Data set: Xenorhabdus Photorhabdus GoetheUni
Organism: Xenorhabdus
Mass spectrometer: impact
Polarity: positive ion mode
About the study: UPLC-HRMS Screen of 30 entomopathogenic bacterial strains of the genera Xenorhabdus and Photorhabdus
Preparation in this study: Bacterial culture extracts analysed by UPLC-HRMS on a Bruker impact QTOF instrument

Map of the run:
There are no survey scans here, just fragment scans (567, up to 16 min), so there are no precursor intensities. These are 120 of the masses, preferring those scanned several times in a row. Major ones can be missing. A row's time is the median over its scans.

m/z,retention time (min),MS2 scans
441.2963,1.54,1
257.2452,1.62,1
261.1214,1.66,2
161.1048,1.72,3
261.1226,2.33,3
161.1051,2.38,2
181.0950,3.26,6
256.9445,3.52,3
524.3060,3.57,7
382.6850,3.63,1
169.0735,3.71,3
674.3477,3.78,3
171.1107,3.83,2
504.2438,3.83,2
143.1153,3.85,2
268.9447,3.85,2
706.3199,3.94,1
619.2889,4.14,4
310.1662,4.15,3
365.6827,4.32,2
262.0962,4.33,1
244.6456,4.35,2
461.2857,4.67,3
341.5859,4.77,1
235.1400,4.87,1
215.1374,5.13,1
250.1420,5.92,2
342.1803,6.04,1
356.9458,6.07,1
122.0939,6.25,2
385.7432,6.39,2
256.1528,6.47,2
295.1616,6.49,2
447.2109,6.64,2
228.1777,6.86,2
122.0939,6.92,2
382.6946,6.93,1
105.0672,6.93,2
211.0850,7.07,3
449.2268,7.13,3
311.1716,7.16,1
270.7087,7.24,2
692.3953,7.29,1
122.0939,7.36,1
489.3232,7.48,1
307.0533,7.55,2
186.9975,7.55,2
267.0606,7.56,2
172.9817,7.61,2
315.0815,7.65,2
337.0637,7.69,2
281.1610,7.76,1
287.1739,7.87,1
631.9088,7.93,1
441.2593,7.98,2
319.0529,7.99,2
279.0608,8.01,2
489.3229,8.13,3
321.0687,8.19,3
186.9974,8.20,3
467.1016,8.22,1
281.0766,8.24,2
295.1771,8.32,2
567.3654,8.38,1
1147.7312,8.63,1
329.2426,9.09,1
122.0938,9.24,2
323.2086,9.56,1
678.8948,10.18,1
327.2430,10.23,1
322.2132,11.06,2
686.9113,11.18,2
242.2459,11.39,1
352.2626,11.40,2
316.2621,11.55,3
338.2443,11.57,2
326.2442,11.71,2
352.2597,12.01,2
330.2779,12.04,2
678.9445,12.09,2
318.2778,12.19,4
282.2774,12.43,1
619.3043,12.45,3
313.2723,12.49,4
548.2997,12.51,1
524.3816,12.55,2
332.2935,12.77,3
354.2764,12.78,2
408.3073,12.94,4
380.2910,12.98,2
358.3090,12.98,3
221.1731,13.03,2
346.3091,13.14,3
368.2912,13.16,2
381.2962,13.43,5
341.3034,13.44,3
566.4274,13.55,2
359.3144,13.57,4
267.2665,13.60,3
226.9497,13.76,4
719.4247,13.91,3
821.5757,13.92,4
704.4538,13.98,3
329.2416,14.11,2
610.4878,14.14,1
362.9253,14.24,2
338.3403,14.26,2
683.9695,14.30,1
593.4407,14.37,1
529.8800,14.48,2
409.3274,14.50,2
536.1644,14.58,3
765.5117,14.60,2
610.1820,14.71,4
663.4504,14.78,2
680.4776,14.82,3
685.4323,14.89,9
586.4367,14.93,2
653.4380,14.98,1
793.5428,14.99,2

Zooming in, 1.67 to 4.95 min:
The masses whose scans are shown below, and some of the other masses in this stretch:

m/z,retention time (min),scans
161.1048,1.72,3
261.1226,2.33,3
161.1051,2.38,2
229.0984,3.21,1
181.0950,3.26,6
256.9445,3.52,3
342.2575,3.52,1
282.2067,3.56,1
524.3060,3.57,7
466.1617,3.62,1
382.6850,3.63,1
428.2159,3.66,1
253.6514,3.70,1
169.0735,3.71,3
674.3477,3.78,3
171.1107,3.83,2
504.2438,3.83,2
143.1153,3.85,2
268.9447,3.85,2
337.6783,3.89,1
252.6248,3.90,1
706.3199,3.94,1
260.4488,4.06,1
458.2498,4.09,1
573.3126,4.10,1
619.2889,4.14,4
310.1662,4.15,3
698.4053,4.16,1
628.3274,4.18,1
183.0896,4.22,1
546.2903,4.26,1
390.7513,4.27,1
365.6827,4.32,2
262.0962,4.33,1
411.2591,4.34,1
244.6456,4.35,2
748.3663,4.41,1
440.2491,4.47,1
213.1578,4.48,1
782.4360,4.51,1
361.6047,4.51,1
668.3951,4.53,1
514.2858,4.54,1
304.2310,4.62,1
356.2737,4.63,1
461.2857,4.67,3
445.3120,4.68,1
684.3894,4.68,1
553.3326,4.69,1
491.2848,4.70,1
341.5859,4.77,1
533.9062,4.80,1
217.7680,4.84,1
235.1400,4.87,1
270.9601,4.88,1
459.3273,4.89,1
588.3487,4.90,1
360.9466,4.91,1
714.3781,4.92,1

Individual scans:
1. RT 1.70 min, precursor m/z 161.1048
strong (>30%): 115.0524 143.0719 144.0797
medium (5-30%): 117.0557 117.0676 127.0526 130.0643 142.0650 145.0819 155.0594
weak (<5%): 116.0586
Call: Formula C10H12N2 ([M+H]+), rings plus double bonds: 6. No structure assigned.
Peak formulas, by exact mass:
m/z 144.0797 C10H10N+ loss of NH3
m/z 130.0643 C9H8N+ loss of CH5N
m/z 117.0676 C9H9+ loss of CH4N2
m/z 115.0524 C9H7+ loss of CH6N2

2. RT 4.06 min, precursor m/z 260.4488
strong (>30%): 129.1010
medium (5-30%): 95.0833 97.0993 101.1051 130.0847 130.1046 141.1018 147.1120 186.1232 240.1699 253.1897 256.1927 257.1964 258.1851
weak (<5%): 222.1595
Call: Unknown.

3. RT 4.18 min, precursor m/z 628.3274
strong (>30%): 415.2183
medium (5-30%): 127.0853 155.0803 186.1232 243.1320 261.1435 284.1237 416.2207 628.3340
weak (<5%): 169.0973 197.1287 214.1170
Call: C27H46N7O10+; most likely C27H45N7O10 as [M+H]+. No structure assigned. Estimated probability 0.98.
Structure candidates for C27H45N7O10 [M+H]+, most likely first:
CCC(C)C(NC(=O)C(CCC(=O)O)NC(=O)CNC(=O)C1CCCN1C(=O)C(NC(=O)C(N)CC(N)=O)C(C)C)C(=O)O (in silico), p=8%
CC(C)CC(NC(=O)C(CCC(=O)O)NC(=O)CNC(=O)C1CCCN1C(=O)C(NC(=O)C(N)CC(N)=O)C(C)C)C(=O)O (in silico), p=3%
not listed, p=89%
Peak formulas, by exact mass:
m/z 214.1170 C9H16N3O3+
m/z 169.0973 C8H13N2O2+
m/z 155.0803 C7H11N2O2+
m/z 127.0853 C6H11N2O+

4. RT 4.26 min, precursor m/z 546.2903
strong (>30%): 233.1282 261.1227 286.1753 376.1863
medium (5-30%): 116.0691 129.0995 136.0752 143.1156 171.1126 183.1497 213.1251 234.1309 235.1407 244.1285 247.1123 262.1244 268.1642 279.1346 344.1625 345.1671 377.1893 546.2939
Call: Tentatively CC(N)C(=O)NC(C(=O)N1CCCC1C(=O)NC(Cc1ccc(O)cc1)C(=O)N1CCCC1C(=O)O)C(C)C or a related isomer (C27H39N5O7, [M+H]+). Estimated probability 0.51. Likely class: Polypeptides.
Peak formulas, by exact mass:
m/z 345.1671 C20H25O5+
m/z 279.1346 C19H19O2+
m/z 235.1407 C13H19N2O2+
m/z 213.1251 C15H17O+
m/z 171.1126 C8H15N2O2+
m/z 143.1156 C7H15N2O+
m/z 136.0752 C8H10NO+
m/z 116.0691 C5H10NO2+

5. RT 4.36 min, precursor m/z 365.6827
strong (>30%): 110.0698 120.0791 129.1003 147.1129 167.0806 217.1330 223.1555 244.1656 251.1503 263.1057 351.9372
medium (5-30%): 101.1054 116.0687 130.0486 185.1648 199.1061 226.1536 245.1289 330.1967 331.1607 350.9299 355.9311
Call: By mass alone: 116.0687 C5H10NO2+, 101.1054 C5H13N2+.

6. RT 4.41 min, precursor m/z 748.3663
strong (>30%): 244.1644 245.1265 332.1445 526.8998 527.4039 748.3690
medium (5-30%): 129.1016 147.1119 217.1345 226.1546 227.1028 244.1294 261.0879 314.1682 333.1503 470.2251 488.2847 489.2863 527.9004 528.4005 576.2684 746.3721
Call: Ion formula probably C35H54N7O9S+. Estimated probability 0.59.
Structure candidates for C35H53N7O9S [M+H]+, most likely first:
CSCCC(NC(=O)C(N)CCC(=O)O)C(=O)N1CCCC1C(=O)NC(Cc1ccccc1)C(=O)N1CCCC1C(=O)NC(CCCCN)C(=O)O, p=37%
not listed, p=63%
Peak formulas, by exact mass:
m/z 748.3690 C35H54N7O9S+ (precursor)
m/z 527.4039 C30H51N6O2+
m/z 245.1265 C14H17N2O2+
m/z 217.1345 C10H21N2OS+
m/z 147.1119 C6H15N2O2+
m/z 129.1016 C6H13N2O+

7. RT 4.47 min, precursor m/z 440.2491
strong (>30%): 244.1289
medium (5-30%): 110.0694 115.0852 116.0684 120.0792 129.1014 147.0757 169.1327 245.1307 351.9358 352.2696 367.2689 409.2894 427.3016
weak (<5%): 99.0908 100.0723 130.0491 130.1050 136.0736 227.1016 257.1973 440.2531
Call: Ion formula probably C20H34N5O6+. Estimated probability 0.67.
Structure candidates for C20H33N5O6 [M+H]+, most likely first:
CC(C)C(NC(=O)C1CCCN1)C(=O)N1CCCC1C(=O)NC(CCC(N)=O)C(=O)O (in silico), p=19%
not listed, p=81%
Peak formulas, by exact mass:
m/z 352.2696 C18H34N5O2+ loss of C2O4
m/z 227.1016 C10H15N2O4+
m/z 169.1327 C9H17N2O+
m/z 147.0757 C5H11N2O3+
m/z 136.0736 C8H10NO+
m/z 130.0491 C5H8NO3+
m/z 129.1014 C6H13N2O+
m/z 120.0792 C8H10N+
m/z 116.0684 C5H10NO2+
m/z 115.0852 C5H11N2O+
m/z 110.0694 C5H8N3+
m/z 99.0908 C5H11N2+

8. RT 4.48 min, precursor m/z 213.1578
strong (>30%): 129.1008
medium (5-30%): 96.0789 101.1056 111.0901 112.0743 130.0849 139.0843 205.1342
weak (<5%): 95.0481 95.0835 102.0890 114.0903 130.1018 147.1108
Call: Ion formula probably C11H21N2O2+. Estimated probability 0.70.
Peak formulas, by exact mass:
m/z 147.1108 C6H15N2O2+ loss of C5H6
m/z 139.0843 C7H11N2O+ loss of C4H10O
m/z 130.0849 C6H12NO2+ loss of C5H9N
m/z 129.1008 C6H13N2O+ loss of C5H8O
m/z 114.0903 C6H12NO+ loss of C5H9NO
m/z 112.0743 C6H10NO+ loss of C5H11NO
m/z 111.0901 C6H11N2+ loss of C5H10O2
m/z 102.0890 C5H12NO+ loss of C6H9NO
m/z 101.1056 C5H13N2+ loss of C6H8O2
m/z 96.0789 C6H10N+ loss of C5H11NO2
m/z 95.0835 C7H11+ loss of C4H10N2O2
m/z 95.0481 C6H7O+ loss of C5H14N2O

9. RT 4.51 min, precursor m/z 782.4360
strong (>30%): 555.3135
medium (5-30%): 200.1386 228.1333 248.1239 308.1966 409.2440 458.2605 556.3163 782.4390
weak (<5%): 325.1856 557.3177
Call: Tentatively CCC(C)C(NC(=O)C(N)CC(N)=O)C(=O)N1CCCC1C(=O)N1CCCC1C(=O)NC(CC(C)C)C(=O)NC(C(=O)NC(CCC(N)=O)C(=O)O)C(C)O or a related isomer (C35H59N9O11, [M+H]+). Estimated probability 0.52. Likely class: Polypeptides.
Structure candidates for C35H59N9O11 [M+H]+, most likely first:
CCC(C)C(NC(=O)C(N)CC(N)=O)C(=O)N1CCCC1C(=O)N1CCCC1C(=O)NC(CC(C)C)C(=O)NC(C(=O)NC(CCC(N)=O)C(=O)O)C(C)O, p=26%
not listed, p=74%
Peak formulas, by exact mass:
m/z 782.4390 C35H60N9O11+ (precursor)
m/z 228.1333 C10H18N3O3+
m/z 200.1386 C9H18N3O2+

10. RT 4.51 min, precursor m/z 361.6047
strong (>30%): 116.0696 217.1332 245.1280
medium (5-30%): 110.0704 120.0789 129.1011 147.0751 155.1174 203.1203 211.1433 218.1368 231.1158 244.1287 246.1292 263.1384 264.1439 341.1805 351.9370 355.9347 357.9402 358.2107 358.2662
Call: By mass alone: 116.0696 C5H10NO2+.

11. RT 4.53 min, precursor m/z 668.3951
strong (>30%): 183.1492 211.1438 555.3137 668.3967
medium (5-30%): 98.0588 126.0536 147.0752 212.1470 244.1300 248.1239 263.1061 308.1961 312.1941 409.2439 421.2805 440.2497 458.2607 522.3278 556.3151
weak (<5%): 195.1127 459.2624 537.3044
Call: Tentatively CCC(C)C(N)C(=O)N1CCCC1C(=O)N1CCCC1C(=O)NC(CC(C)C)C(=O)NC(C(=O)NC(CCC(N)=O)C(=O)O)C(C)O or a related isomer (C31H53N7O9, [M+H]+). Estimated probability 0.52.
Structure candidates for C31H53N7O9 [M+H]+, most likely first:
CCC(C)C(N)C(=O)N1CCCC1C(=O)N1CCCC1C(=O)NC(CC(C)C)C(=O)NC(C(=O)NC(CCC(N)=O)C(=O)O)C(C)O, p=37%
CCC(C)C(N)C(=O)N1CCCC1C(=O)N1CCCC1C(=O)NC(C(=O)NC(C(=O)NC(CCC(N)=O)C(=O)O)C(C)O)C(C)CC (in silico), p=3%
not listed, p=60%
Peak formulas, by exact mass:
m/z 668.3967 C31H54N7O9+ (precursor)
m/z 440.2497 C20H34N5O6+
m/z 421.2805 C22H37N4O4+
m/z 195.1127 C10H15N2O2+
m/z 183.1492 C10H19N2O+
m/z 147.0752 C5H11N2O3+
m/z 126.0536 C6H8NO2+
m/z 98.0588 C5H8NO+

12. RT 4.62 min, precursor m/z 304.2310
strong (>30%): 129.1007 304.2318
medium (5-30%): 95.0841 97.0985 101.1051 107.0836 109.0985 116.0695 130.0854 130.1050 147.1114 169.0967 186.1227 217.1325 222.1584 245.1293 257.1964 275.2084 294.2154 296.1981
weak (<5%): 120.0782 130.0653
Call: By mass alone: 116.0695 C5H10NO2+, 101.1051 C5H13N2+, 97.0985 C7H13+.

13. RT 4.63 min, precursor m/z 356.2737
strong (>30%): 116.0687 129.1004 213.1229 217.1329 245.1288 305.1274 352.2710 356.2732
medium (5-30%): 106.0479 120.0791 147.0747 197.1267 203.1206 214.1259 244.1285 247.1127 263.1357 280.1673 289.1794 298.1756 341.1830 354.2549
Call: By mass alone: 116.0687 C5H10NO2+, 106.0479 C3H8NO3+.

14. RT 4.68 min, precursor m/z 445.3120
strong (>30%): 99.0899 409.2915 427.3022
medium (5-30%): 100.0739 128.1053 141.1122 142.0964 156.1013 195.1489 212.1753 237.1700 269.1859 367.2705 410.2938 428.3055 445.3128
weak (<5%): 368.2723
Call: Ion formula probably C20H41N6O5+. Another ion of the same compound would help confirm this. Estimated probability 0.78.
Peak formulas, by exact mass:
m/z 445.3128 C20H41N6O5+ (precursor)
m/z 427.3022 C20H39N6O4+ loss of H2O
m/z 409.2915 C20H37N6O3+ loss of 2 H2O
m/z 367.2705 C19H35N4O3+ loss of CH6N2O2
m/z 195.1489 C11H19N2O+
m/z 156.1013 C8H14NO2+
m/z 142.0964 C6H12N3O+
m/z 141.1122 C6H13N4+
m/z 128.1053 C7H14NO+
m/z 100.0739 C5H10NO+
m/z 99.0899 C5H11N2+

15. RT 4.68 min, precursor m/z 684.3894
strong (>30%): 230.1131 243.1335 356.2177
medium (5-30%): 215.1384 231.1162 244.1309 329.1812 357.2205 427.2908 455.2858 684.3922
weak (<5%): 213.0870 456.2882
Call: C31H54N7O10+; most likely C31H53N7O10 as [M+H]+. No structure assigned. Estimated probability 0.94. Likely class: Carboxylic acids and derivatives.
Peak formulas, by exact mass:
m/z 684.3922 C31H54N7O10+ (precursor)
m/z 215.1384 C10H19N2O3+

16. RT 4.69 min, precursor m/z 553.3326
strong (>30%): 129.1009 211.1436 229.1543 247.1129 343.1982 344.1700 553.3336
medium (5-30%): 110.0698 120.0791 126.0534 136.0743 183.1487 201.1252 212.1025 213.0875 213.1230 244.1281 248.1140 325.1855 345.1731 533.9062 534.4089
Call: C26H45N6O7+; most likely C26H44N6O7 as [M+H]+. No structure assigned. This scan alone may not settle the call. Estimated probability 0.87.
Peak formulas, by exact mass:
m/z 553.3336 C26H45N6O7+ (precursor)
m/z 325.1855 C15H25N4O4+
m/z 211.1436 C11H19N2O2+
m/z 201.1252 C14H17O+
m/z 183.1487 C10H19N2O+
m/z 136.0743 C8H10NO+
m/z 129.1009 C6H13N2O+
m/z 126.0534 C6H8NO2+
m/z 120.0791 C8H10N+
m/z 110.0698 C5H8N3+

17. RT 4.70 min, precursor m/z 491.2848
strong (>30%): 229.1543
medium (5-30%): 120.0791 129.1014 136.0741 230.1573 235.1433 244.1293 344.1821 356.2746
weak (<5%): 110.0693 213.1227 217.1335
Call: C25H39N4O6+; most likely C25H38N4O6 as [M+H]+. No structure assigned. Estimated probability 0.93.
Structure candidates for C25H38N4O6 [M+H]+, most likely first:
tyrosyl-l-valyl-l-prolyl-l-leucine, CC(C)CC(NC(=O)C1CCCN1C(=O)C(NC(=O)C(N)Cc1ccc(O)cc1)C(C)C)C(=O)O, p=36%
CCC(C)C(NC(=O)C1CCCN1C(=O)C(NC(=O)C(N)Cc1ccc(O)cc1)C(C)C)C(=O)O (in silico), p=10%
not listed, p=54%
Peak formulas, by exact mass:
m/z 217.1335 C13H17N2O+
m/z 213.1227 C10H17N2O3+
m/z 136.0741 C8H10NO+
m/z 129.1014 C6H13N2O+
m/z 120.0791 C8H10N+
m/z 110.0693 C5H8N3+

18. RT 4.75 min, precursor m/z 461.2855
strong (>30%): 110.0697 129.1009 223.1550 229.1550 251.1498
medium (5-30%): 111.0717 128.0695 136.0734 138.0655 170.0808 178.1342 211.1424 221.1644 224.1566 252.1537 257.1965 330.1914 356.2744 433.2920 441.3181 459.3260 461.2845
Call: Ion formula probably C23H37N6O4+. Estimated probability 0.57.
Peak formulas, by exact mass:
m/z 461.2845 C23H37N6O4+ (precursor)
m/z 433.2920 C22H37N6O3+ loss of CO
m/z 221.1644 C13H21N2O+
m/z 211.1424 C11H19N2O2+
m/z 170.0808 C8H12NO3+
m/z 138.0655 C6H8N3O+
m/z 136.0734 C8H10NO+
m/z 129.1009 C6H13N2O+
m/z 128.0695 C6H10NO2+
m/z 110.0697 C5H8N3+

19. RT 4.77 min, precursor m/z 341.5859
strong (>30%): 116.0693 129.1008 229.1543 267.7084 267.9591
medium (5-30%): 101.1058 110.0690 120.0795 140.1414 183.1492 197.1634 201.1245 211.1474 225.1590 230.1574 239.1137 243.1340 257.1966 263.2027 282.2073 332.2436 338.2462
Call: By mass alone: 140.1414 C9H18N+, 116.0693 C5H10NO2+, 101.1058 C5H13N2+.

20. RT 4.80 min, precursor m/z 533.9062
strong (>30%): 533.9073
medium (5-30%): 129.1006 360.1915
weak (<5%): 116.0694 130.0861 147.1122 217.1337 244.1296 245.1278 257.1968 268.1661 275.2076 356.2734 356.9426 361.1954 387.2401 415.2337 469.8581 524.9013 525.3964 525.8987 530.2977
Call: By mass alone: 116.0694 C5H10NO2+.

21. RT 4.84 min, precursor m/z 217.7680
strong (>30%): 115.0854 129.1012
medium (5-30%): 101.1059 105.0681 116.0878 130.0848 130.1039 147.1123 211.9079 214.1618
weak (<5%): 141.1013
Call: No annotation.

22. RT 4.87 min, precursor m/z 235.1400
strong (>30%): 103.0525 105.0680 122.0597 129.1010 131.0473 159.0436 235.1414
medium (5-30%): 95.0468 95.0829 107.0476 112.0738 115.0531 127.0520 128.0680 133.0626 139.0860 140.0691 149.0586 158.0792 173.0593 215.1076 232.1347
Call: Ion formula probably C13H19N2O2+. Estimated probability 0.70.
Peak formulas, by exact mass:
m/z 235.1414 C13H19N2O2+ (precursor)
m/z 149.0586 C9H9O2+ loss of C4H10N2
m/z 140.0691 C7H10NO2+ loss of C6H9N
m/z 139.0860 C7H11N2O+ loss of C6H8O
m/z 133.0626 C9H9O+ loss of C4H10N2O
m/z 131.0473 C9H7O+ loss of C4H12N2O
m/z 129.1010 C6H13N2O+ loss of C7H6O
m/z 128.0680 C6H10NO2+ loss of C7H9N
m/z 127.0520 C10H7+
m/z 122.0597 C7H8NO+ loss of C6H11NO
m/z 115.0531 C9H7+ loss of C4H12N2O2
m/z 112.0738 C6H10NO+ loss of C7H9NO
m/z 107.0476 C7H7O+ loss of C6H12N2O
m/z 105.0680 C8H9+ loss of C5H10N2O2
m/z 103.0525 C8H7+ loss of C5H12N2O2
m/z 95.0829 C7H11+ loss of C6H8N2O2
m/z 95.0468 C6H7O+ loss of C7H12N2O

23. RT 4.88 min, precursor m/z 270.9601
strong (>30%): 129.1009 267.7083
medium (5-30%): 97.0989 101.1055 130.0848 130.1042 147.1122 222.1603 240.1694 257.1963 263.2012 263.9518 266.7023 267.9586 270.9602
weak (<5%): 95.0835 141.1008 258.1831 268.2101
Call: No confident match or formula.

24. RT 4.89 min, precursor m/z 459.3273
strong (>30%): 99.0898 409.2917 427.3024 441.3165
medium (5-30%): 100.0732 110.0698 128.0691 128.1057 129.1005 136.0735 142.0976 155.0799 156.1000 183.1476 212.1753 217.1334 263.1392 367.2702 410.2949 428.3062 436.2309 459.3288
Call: Neutral losses: H2O to 441.3165, CH4O to 427.3024. By mass alone: 99.0898 C5H11N2+. Formula candidates: C24H44N4NaO3+, score 0.08.

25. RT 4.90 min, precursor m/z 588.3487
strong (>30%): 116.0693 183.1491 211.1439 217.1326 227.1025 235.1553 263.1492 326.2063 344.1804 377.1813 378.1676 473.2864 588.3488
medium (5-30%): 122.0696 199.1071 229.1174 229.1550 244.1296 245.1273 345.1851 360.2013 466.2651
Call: Ion formula probably C29H46N7O6+. Estimated probability 0.65.
Peak formulas, by exact mass:
m/z 588.3488 C29H46N7O6+ (precursor)
m/z 377.1813 C18H25N4O5+
m/z 360.2013 C18H26N5O3+
m/z 235.1553 C12H19N4O+
m/z 217.1326 C13H17N2O+
m/z 199.1071 C9H15N2O3+
m/z 183.1491 C10H19N2O+
m/z 122.0696 C6H8N3+
m/z 116.0693 C5H10NO2+

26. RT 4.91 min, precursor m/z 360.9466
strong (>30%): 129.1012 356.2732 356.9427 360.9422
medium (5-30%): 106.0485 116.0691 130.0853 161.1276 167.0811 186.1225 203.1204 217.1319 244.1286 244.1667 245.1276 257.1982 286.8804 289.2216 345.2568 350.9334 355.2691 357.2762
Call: By mass alone: 116.0691 C5H10NO2+, 106.0485 C3H8NO3+.

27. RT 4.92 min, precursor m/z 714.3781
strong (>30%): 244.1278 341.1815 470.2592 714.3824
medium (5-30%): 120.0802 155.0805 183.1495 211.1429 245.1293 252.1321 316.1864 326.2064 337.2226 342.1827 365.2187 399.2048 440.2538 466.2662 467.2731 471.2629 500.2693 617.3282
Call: By mass alone: 120.0802 C8H10N+.

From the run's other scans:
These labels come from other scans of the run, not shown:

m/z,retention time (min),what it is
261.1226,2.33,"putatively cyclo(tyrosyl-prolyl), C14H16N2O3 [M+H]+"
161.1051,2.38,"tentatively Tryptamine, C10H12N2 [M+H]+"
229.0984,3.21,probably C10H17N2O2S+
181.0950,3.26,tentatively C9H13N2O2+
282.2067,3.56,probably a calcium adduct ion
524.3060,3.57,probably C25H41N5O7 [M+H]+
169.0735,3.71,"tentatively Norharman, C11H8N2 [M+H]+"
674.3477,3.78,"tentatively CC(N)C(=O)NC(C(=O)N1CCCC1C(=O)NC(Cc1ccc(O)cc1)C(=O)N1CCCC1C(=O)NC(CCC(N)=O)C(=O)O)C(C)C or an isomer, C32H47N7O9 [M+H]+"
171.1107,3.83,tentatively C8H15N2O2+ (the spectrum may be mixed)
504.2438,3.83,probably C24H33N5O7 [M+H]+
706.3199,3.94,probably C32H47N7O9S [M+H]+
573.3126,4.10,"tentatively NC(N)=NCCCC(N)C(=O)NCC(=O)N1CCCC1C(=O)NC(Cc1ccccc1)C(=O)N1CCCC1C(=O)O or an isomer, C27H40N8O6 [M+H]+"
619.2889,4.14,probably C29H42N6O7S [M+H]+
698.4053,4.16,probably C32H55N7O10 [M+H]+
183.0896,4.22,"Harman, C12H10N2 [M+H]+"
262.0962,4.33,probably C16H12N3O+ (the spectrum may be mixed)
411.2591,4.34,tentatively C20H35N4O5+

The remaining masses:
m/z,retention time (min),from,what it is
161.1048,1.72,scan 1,probably C10H12N2 [M+H]+
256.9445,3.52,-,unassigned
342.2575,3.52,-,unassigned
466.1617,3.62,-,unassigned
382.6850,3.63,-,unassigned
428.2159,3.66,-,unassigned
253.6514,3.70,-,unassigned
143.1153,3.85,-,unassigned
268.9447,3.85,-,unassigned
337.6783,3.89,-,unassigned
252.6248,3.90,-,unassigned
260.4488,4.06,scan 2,unassigned
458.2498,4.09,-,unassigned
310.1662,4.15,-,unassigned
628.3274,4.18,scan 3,probably C27H45N7O10 [M+H]+
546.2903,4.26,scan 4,"tentatively CC(N)C(=O)NC(C(=O)N1CCCC1C(=O)NC(Cc1ccc(O)cc1)C(=O)N1CCCC1C(=O)O)C(C)C or an isomer, C27H39N5O7 [M+H]+"
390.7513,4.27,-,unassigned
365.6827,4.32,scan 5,unassigned
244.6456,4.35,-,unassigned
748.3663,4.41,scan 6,tentatively C35H54N7O9S+
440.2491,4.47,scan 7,tentatively C20H34N5O6+
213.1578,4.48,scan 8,tentatively C11H21N2O2+
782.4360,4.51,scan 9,"tentatively CCC(C)C(NC(=O)C(N)CC(N)=O)C(=O)N1CCCC1C(=O)N1CCCC1C(=O)NC(CC(C)C)C(=O)NC(C(=O)NC(CCC(N)=O)C(=O)O)C(C)O or an isomer, C35H59N9O11 [M+H]+"
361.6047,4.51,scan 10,unassigned
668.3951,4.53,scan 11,"tentatively CCC(C)C(N)C(=O)N1CCCC1C(=O)N1CCCC1C(=O)NC(CC(C)C)C(=O)NC(C(=O)NC(CCC(N)=O)C(=O)O)C(C)O or an isomer, C31H53N7O9 [M+H]+"
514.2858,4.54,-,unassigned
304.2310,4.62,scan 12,unassigned
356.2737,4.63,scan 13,unassigned
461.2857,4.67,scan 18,tentatively C23H37N6O4+
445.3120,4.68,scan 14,tentatively C20H41N6O5+
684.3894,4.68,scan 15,probably C31H53N7O10 [M+H]+
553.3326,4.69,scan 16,probably C26H44N6O7 [M+H]+
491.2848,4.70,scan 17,probably C25H38N4O6 [M+H]+
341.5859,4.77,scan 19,unassigned
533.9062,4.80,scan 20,unassigned
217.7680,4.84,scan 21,unassigned
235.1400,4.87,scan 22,tentatively C13H19N2O2+
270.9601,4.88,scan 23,unassigned
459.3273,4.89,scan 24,unassigned
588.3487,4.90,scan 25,tentatively C29H46N7O6+
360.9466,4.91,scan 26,unassigned
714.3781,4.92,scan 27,unassigned